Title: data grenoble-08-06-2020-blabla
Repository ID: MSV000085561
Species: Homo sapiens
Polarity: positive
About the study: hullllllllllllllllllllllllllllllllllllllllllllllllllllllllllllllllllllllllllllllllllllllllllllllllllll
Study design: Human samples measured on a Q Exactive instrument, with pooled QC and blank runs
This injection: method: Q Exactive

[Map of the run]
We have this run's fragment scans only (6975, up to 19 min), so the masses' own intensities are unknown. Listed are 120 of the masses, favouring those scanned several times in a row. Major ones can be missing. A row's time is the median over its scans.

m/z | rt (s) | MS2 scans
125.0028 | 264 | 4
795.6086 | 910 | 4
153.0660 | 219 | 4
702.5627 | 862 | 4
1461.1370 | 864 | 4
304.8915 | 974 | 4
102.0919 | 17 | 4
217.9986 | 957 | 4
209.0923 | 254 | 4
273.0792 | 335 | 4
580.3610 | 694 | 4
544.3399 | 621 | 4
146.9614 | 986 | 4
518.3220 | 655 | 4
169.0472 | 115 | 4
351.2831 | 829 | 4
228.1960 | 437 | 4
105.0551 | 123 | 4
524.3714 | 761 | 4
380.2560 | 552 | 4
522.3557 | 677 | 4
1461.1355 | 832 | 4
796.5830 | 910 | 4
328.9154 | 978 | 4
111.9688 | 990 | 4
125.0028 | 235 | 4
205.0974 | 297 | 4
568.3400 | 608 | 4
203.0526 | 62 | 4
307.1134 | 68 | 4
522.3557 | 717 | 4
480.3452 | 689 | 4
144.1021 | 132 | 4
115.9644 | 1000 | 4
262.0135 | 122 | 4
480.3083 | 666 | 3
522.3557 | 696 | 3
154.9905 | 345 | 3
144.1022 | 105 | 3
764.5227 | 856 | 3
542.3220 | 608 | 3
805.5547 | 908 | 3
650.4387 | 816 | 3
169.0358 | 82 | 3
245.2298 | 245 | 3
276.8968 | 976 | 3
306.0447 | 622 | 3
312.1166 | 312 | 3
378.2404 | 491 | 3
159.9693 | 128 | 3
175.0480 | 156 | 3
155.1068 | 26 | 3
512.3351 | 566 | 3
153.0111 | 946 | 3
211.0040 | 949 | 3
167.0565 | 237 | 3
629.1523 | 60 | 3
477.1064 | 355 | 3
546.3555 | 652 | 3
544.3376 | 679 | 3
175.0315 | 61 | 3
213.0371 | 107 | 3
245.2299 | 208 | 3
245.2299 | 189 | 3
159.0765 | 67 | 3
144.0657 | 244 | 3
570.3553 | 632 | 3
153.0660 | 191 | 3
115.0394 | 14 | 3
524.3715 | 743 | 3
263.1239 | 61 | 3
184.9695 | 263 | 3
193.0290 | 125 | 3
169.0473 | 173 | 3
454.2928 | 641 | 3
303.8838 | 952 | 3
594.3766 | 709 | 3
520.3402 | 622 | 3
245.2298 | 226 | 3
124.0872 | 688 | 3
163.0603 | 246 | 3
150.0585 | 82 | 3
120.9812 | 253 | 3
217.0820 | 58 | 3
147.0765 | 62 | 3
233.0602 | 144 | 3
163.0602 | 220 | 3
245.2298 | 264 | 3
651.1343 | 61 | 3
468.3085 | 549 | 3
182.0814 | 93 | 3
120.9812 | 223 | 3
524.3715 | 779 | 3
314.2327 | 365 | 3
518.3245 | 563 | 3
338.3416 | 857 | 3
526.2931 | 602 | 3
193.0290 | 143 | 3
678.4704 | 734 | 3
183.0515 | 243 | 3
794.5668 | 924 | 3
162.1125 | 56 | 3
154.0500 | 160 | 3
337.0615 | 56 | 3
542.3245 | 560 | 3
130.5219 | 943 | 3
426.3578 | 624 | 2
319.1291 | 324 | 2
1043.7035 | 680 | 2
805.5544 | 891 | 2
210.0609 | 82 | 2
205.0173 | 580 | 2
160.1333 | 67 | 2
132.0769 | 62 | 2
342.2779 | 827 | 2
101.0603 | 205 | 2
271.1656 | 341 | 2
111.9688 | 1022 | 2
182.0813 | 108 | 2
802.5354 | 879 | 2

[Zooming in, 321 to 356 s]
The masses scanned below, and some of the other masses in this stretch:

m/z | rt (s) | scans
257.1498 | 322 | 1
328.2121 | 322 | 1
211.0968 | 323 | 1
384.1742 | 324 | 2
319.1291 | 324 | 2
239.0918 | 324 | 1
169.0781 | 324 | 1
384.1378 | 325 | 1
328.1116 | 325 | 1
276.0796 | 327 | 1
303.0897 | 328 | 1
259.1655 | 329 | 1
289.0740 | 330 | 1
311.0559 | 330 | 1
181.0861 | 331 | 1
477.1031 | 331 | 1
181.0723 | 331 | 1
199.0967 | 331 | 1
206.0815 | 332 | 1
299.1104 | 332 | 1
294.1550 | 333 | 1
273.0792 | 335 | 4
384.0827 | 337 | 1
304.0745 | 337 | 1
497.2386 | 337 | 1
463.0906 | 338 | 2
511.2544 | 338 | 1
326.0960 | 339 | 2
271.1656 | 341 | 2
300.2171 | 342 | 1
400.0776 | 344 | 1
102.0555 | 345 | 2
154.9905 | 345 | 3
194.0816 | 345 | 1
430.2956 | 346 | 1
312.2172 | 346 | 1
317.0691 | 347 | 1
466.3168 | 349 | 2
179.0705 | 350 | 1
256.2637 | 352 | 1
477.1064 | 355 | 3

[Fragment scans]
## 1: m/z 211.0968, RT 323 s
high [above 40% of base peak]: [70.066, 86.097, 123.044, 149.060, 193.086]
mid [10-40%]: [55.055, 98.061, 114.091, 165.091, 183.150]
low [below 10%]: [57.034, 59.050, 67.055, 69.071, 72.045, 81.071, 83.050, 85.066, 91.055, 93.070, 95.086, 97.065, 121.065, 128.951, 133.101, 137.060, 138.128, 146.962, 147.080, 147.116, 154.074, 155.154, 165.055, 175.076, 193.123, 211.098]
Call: Precursor loses H2O to 193.086, CH2O2 to 165.091. By mass alone: 123.044 C7H7O2+, 95.086 C7H11+, 81.071 C6H9+, 70.066 C4H8N+. Commonly read as 70.066 (proline immonium), though other structures fit. No formula scored well. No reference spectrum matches.

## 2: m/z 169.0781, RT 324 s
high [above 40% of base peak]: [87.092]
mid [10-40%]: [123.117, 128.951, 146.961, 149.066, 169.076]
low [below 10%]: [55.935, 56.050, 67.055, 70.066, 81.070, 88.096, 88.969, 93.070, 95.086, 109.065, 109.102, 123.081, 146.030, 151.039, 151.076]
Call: By mass alone: 81.070 C6H9+. No formula scored well. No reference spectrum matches.

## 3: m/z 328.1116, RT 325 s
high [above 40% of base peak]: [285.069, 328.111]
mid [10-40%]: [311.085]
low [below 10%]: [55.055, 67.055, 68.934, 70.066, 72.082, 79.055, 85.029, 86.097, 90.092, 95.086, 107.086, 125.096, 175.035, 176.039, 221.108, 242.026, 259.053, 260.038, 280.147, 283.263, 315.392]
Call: Ion C17H18N3O2S+, likely [M+H]+ of C17H17N3O2S; structure open.

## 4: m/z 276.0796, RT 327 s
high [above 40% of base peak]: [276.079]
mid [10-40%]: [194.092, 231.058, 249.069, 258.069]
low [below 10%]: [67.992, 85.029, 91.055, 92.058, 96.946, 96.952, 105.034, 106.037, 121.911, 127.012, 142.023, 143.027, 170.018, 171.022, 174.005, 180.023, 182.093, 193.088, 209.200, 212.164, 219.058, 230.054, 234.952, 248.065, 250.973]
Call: Precursor loses HCN to 249.069. By mass alone: 91.055 C7H7+. No formula scored well. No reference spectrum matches.

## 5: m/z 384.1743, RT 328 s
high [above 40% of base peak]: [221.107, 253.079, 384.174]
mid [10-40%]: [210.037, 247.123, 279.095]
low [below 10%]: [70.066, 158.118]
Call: C21H25N3O2S, seen as [M+H]+; assigned to Quetiapine, OCCOCCN1CCN(C2=Nc3ccccc3Sc3ccccc32)CC1.

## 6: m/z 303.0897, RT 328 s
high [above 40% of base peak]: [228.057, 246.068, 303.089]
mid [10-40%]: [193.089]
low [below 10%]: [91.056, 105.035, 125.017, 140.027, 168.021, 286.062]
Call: Tentatively 2-amino-N-(2-benzoyl-4-chlorophenyl)-N-methylacetamide, CN(C(=O)CN)c1ccc(Cl)cc1C(=O)c1ccccc1 (C16H15ClN2O2, [M+H]+).
Ranked candidates for C16H15ClN2O2 [M+H]+:
2-amino-N-(2-benzoyl-4-chlorophenyl)-N-methylacetamide, CN(C(=O)CN)c1ccc(Cl)cc1C(=O)c1ccccc1, p=61%
CN1C(=O)CNC(O)(c2ccccc2)c2cc(Cl)ccc21, p=5%
other, p=34%
Annotated peaks:
168.021 C8H7ClNO+
193.089 C14H11N+•
228.057 C14H11ClN+ (C2H5NO2 lost)
246.068 C14H13ClNO+ (C2H3NO lost)
303.089 C16H16ClN2O2+ (precursor)

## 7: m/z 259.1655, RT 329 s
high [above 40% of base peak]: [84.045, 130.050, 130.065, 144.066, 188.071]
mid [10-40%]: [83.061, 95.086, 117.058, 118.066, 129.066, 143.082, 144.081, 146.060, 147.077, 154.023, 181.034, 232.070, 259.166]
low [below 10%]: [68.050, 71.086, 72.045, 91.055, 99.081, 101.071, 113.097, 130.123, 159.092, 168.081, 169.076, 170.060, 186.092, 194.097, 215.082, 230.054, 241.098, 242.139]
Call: [M+H]+ of C12H22N2O4; probably Gln-C7:0, CCCCCCC(=O)NC(CCC(N)=O)C(=O)O or a near isomer. Class: Carboxylic acids and derivatives.
Ranked candidates for C12H22N2O4 [M+H]+:
Gln-C7:0, CCCCCCC(=O)NC(CCC(N)=O)C(=O)O, p=31%
4-methylhexanoylglutamine, CCC(C)CCC(=O)NC(CCC(N)=O)C(=O)O, p=20%
CC(C)CCCC(=O)NC(CCC(N)=O)C(=O)O (in silico), p=4%
other, p=45%
Annotated peaks:
68.050 C4H6N+
71.086 C5H11+
72.045 C3H6NO+
83.061 C4H7N2+
84.045 C4H6NO+
91.055 C7H7+
95.086 C7H11+
99.081 C6H11O+
101.071 C4H9N2O+
113.097 C7H13O+
117.058 C8H7N+•
118.066 C8H8N+
129.066 C5H9N2O2+
130.050 C5H8NO3+
130.065 C9H8N+
130.123 C7H16NO+
143.082 C6H11N2O2+
144.066 C6H10NO3+
144.081 C10H10N+
146.060 C9H8NO+
147.077 C5H11N2O3+
159.092 C10H11N2+
242.139 C12H20NO4+ (NH3 lost)
259.166 C12H23N2O4+ (precursor)

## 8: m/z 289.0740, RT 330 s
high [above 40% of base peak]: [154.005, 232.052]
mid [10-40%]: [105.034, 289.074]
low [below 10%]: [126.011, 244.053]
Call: [M+H]+ of C15H13ClN2O2, probably 2-amino-N-(2-benzoyl-4-chlorophenyl)acetamide, NCC(=O)Nc1ccc(Cl)cc1C(=O)c1ccccc1. Class: Benzene and substituted derivatives.
Ranked candidates for C15H13ClN2O2 [M+H]+:
2-amino-N-(2-benzoyl-4-chlorophenyl)acetamide, NCC(=O)Nc1ccc(Cl)cc1C(=O)c1ccccc1, p=72%
other, p=28%
Annotated peaks:
105.034 C7H5O+ benzoyl
154.005 C7H5ClNO+
232.052 C13H11ClNO+ (C2H3NO lost)
289.074 C15H14ClN2O2+ (precursor)

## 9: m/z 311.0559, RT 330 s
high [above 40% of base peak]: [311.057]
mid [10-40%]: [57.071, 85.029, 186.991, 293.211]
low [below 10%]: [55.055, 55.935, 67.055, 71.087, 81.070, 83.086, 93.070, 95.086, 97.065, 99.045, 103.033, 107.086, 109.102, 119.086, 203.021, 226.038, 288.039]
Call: Comes out with scan 8, and together they fit one molecule, C15H13ClN2O2, as [M+H]+ there and [M+Na]+ here. So this ion is probably C15H13ClN2NaO2+.
Annotated peaks:
55.055 C4H7+
57.071 C4H9+
67.055 C5H7+
81.070 C6H9+
85.029 C4H5O2+
93.070 C7H9+
95.086 C7H11+
97.065 C6H9O+
99.045 C5H7O2+
107.086 C8H11+
119.086 C9H11+
311.057 C15H13ClN2NaO2+ (precursor)

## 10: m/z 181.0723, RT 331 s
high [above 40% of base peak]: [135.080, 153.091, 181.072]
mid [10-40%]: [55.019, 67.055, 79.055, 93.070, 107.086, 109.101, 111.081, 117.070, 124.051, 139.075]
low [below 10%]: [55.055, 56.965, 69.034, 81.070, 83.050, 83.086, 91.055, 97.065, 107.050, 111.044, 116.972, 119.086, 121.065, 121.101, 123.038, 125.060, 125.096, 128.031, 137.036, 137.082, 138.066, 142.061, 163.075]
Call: Ion formula C7H9N4O2+; adduct and structure open. This scan alone may not settle the call.

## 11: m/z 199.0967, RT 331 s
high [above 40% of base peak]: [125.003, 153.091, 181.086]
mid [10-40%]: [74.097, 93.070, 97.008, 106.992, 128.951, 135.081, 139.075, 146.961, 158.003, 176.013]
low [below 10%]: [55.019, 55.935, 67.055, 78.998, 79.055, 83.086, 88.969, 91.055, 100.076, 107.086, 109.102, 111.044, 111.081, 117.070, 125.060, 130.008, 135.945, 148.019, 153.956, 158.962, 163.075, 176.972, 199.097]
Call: Ion formula C10H15O4+; adduct and structure open. Another ion of the same compound would help confirm this. Much of the strong signal is not assigned to this ion.

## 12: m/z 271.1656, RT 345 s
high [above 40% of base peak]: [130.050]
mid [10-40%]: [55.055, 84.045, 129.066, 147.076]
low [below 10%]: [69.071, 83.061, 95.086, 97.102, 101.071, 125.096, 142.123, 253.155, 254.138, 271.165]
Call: Ion C13H23N2O4+, likely [M+H]+ of C13H22N2O4; structure open. Class: Carboxylic acids and derivatives.
Annotated peaks:
55.055 C4H7+
83.061 C4H7N2+
84.045 C4H6NO+
97.102 C7H13+
101.071 C4H9N2O+
125.096 C8H13O+
129.066 C5H9N2O2+
130.050 C5H8NO3+
142.123 C8H16NO+
147.076 C5H11N2O3+
271.165 C13H23N2O4+ (precursor)

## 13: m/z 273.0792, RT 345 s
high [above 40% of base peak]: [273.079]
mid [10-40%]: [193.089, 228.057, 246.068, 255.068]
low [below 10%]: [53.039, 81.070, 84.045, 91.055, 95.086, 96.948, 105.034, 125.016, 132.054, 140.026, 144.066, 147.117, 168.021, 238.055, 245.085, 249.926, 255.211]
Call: Ion C15H14ClN2O+, likely [M+H]+ of C15H13ClN2O; structure open.
Ranked candidates for C15H13ClN2O [M+H]+:
7-chloro-5-phenyl-2,3-dihydro-1H-1,4-benzodiazepin-3-ol, OC1CNc2ccc(Cl)cc2C(c2ccccc2)=N1, p=13%
6-chloro-1-methyl-4-phenylquinazolin-4-ol, CN1C=NC(O)(c2ccccc2)c2cc(Cl)ccc21, p=9%
other, p=78%
Annotated peaks:
105.034 C7H5O+
125.016 C7H6Cl+
140.026 C7H7ClN+
168.021 C8H7ClNO+
193.089 C14H11N+•
228.057 C14H11ClN+ (CH3NO lost)
245.085 C14H14ClN2+ (CO lost)
246.068 C14H13ClNO+ (HCN lost)
273.079 C15H14ClN2O+ (precursor)

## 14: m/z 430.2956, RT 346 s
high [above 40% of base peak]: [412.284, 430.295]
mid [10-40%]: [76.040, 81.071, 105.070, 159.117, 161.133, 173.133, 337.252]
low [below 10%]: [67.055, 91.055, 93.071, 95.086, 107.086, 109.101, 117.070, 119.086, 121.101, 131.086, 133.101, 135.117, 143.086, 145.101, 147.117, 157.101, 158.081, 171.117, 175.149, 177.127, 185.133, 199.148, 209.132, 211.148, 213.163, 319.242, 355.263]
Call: Ion formula C26H40NO4+; adduct and structure open.
Annotated peaks:
67.055 C5H7+
76.040 C2H6NO2+
81.071 C6H9+
91.055 C7H7+
93.071 C7H9+
95.086 C7H11+
105.070 C8H9+
107.086 C8H11+
109.101 C8H13+
117.070 C9H9+
119.086 C9H11+
121.101 C9H13+
131.086 C10H11+
133.101 C10H13+
135.117 C10H15+
143.086 C11H11+
145.101 C11H13+
147.117 C11H15+
157.101 C12H13+
158.081 C7H12NO3+
159.117 C12H15+
161.133 C12H17+
171.117 C13H15+
173.133 C13H17+
175.149 C13H19+
177.127 C12H17O+
185.133 C14H17+
199.148 C15H19+
209.132 C16H17+
430.295 C26H40NO4+ (precursor)

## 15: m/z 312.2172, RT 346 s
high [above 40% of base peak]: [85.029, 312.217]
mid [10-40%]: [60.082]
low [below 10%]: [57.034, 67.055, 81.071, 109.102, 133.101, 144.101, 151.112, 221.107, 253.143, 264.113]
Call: acylcarnitine; CAR 10:2; C17H29NO4; [M+H]+.
Annotated peaks:
60.082 C3H10N+
67.055 C5H7+
85.029 C4H5O2+
109.102 C8H13+
312.217 C17H30NO4+ (precursor)

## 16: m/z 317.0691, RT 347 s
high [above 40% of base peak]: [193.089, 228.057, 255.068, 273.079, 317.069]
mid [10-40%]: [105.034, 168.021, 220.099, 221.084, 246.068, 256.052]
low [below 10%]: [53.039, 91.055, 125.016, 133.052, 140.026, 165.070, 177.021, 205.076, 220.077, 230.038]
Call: Ion C16H14ClN2O3+, likely [M+H]+ of C16H13ClN2O3; structure open.
Annotated peaks:
105.034 C7H5O+
125.016 C7H6Cl+
140.026 C7H7ClN+
168.021 C8H7ClNO+
177.021 C9H6ClN2+
193.089 C14H11N+•
220.099 C15H12N2+•
221.084 C15H11NO+•
228.057 C14H11ClN+ (C2H3NO3 lost)
246.068 C14H13ClNO+ (C2HNO2 lost)
317.069 C16H14ClN2O3+ (precursor)

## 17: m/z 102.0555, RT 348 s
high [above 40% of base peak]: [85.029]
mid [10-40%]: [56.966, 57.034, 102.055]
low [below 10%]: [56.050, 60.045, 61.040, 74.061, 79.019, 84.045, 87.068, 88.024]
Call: Ion formula C4H8NO2+; adduct and structure open.
Annotated peaks:
56.050 C3H6N+ (CH2O2 lost)
57.034 C3H5O+ (CH3NO lost)
60.045 C2H6NO+ (C2H2O lost)
74.061 C3H8NO+ (CO lost)
84.045 C4H6NO+ (H2O lost)
85.029 C4H5O2+ (NH3 lost)
102.055 C4H8NO2+ (precursor)

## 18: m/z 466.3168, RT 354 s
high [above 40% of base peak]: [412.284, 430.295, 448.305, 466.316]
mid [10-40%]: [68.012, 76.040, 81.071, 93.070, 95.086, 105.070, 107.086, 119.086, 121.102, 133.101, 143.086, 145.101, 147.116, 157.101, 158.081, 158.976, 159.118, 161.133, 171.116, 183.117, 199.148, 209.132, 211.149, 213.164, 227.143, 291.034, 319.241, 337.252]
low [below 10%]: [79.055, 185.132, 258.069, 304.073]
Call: [M+H]+, C26H43NO6, CC(CCC(=O)NCC(=O)O)C1CCC2C3C(O)CC4CC(O)CCC4(C)C3CC(O)C12C, glycocholic acid [level 2] A positional isomer or stereoisomer could give the same spectrum.
Annotated peaks:
76.040 C2H6NO2+
79.055 C6H7+
81.071 C6H9+
93.070 C7H9+
95.086 C7H11+
105.070 C8H9+
107.086 C8H11+
119.086 C9H11+
121.102 C9H13+
133.101 C10H13+
143.086 C11H11+
145.101 C11H13+
147.116 C11H15+
157.101 C12H13+
158.081 C7H12NO3+
159.118 C12H15+
161.133 C12H17+
183.117 C14H15+
185.132 C14H17+
199.148 C15H19+
211.149 C16H19+
213.164 C16H21+
412.284 C23H40O6+•
466.316 C26H44NO6+ (precursor)

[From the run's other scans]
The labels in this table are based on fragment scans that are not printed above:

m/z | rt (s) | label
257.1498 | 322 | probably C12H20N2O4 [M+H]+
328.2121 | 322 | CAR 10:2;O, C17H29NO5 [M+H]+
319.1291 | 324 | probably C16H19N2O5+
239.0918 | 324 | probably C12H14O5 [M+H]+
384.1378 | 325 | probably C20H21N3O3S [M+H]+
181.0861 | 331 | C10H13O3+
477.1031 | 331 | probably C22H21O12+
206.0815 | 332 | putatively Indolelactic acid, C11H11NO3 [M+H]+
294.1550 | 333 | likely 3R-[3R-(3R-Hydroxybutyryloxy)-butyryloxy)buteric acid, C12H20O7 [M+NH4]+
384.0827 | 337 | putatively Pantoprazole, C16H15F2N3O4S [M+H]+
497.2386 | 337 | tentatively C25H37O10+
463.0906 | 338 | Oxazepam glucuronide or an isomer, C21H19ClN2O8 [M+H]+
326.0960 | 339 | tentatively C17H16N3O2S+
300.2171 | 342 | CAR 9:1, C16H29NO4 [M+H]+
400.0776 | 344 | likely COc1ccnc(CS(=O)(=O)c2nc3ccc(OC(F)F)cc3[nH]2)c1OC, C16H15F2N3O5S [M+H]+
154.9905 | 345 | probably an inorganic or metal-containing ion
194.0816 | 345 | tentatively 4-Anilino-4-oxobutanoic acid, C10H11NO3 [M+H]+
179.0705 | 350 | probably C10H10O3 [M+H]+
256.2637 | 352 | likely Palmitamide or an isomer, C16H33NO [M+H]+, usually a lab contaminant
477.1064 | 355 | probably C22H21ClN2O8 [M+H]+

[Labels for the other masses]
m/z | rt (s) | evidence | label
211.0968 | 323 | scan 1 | unlabelled
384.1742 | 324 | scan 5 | likely Quetiapine, C21H25N3O2S [M+H]+
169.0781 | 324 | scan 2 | unlabelled
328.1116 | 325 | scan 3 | probably C17H17N3O2S [M+H]+
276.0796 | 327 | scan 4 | unlabelled
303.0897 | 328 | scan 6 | tentatively 2-amino-N-(2-benzoyl-4-chlorophenyl)-N-methylacetamide, C16H15ClN2O2 [M+H]+
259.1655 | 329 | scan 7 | likely Gln-C7:0 or an isomer, C12H22N2O4 [M+H]+
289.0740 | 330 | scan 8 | likely 2-amino-N-(2-benzoyl-4-chlorophenyl)acetamide, C15H13ClN2O2 [M+H]+
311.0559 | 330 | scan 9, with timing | probably [M+Na]+ of the molecule that gives 289.0740 (C15H13ClN2O2)
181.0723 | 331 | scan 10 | probably C7H9N4O2+
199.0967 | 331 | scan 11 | probably C10H15O4+ (the spectrum may be mixed)
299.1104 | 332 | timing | probably [M+Na]+ of the molecule that gives 294.1550 (C12H20O7)
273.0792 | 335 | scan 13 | probably C15H13ClN2O [M+H]+
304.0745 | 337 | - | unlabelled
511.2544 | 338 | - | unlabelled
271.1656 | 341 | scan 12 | probably C13H22N2O4 [M+H]+
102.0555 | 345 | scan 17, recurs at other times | C4H8NO2+ (perhaps background, or a peak's tail)
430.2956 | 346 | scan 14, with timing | probably [M+H-2H2O]+ of the molecule that gives 466.3168 (putatively glycocholic acid)
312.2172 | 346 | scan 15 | CAR 10:2, C17H29NO4 [M+H]+
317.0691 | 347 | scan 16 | probably C16H13ClN2O3 [M+H]+
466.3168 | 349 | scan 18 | putatively glycocholic acid, C26H43NO6 [M+H]+

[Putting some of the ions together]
- At 330 s, 2 masses probably come from one molecule, likely 2-amino-N-(2-benzoyl-4-chlorophenyl)acetamide (C15H13ClN2O2): 289.0740 [M+H]+ and 311.0559 [M+Na]+.
- At 333 s, 2 masses probably come from one molecule, likely 3R-[3R-(3R-Hydroxybutyryloxy)-butyryloxy)buteric acid (C12H20O7): 294.1550 [M+NH4]+ and 299.1104 [M+Na]+.
- At 349 s, 2 masses probably come from one molecule, putatively glycocholic acid (C26H43NO6): 466.3168 [M+H]+ and 430.2956 [M+H-2H2O]+.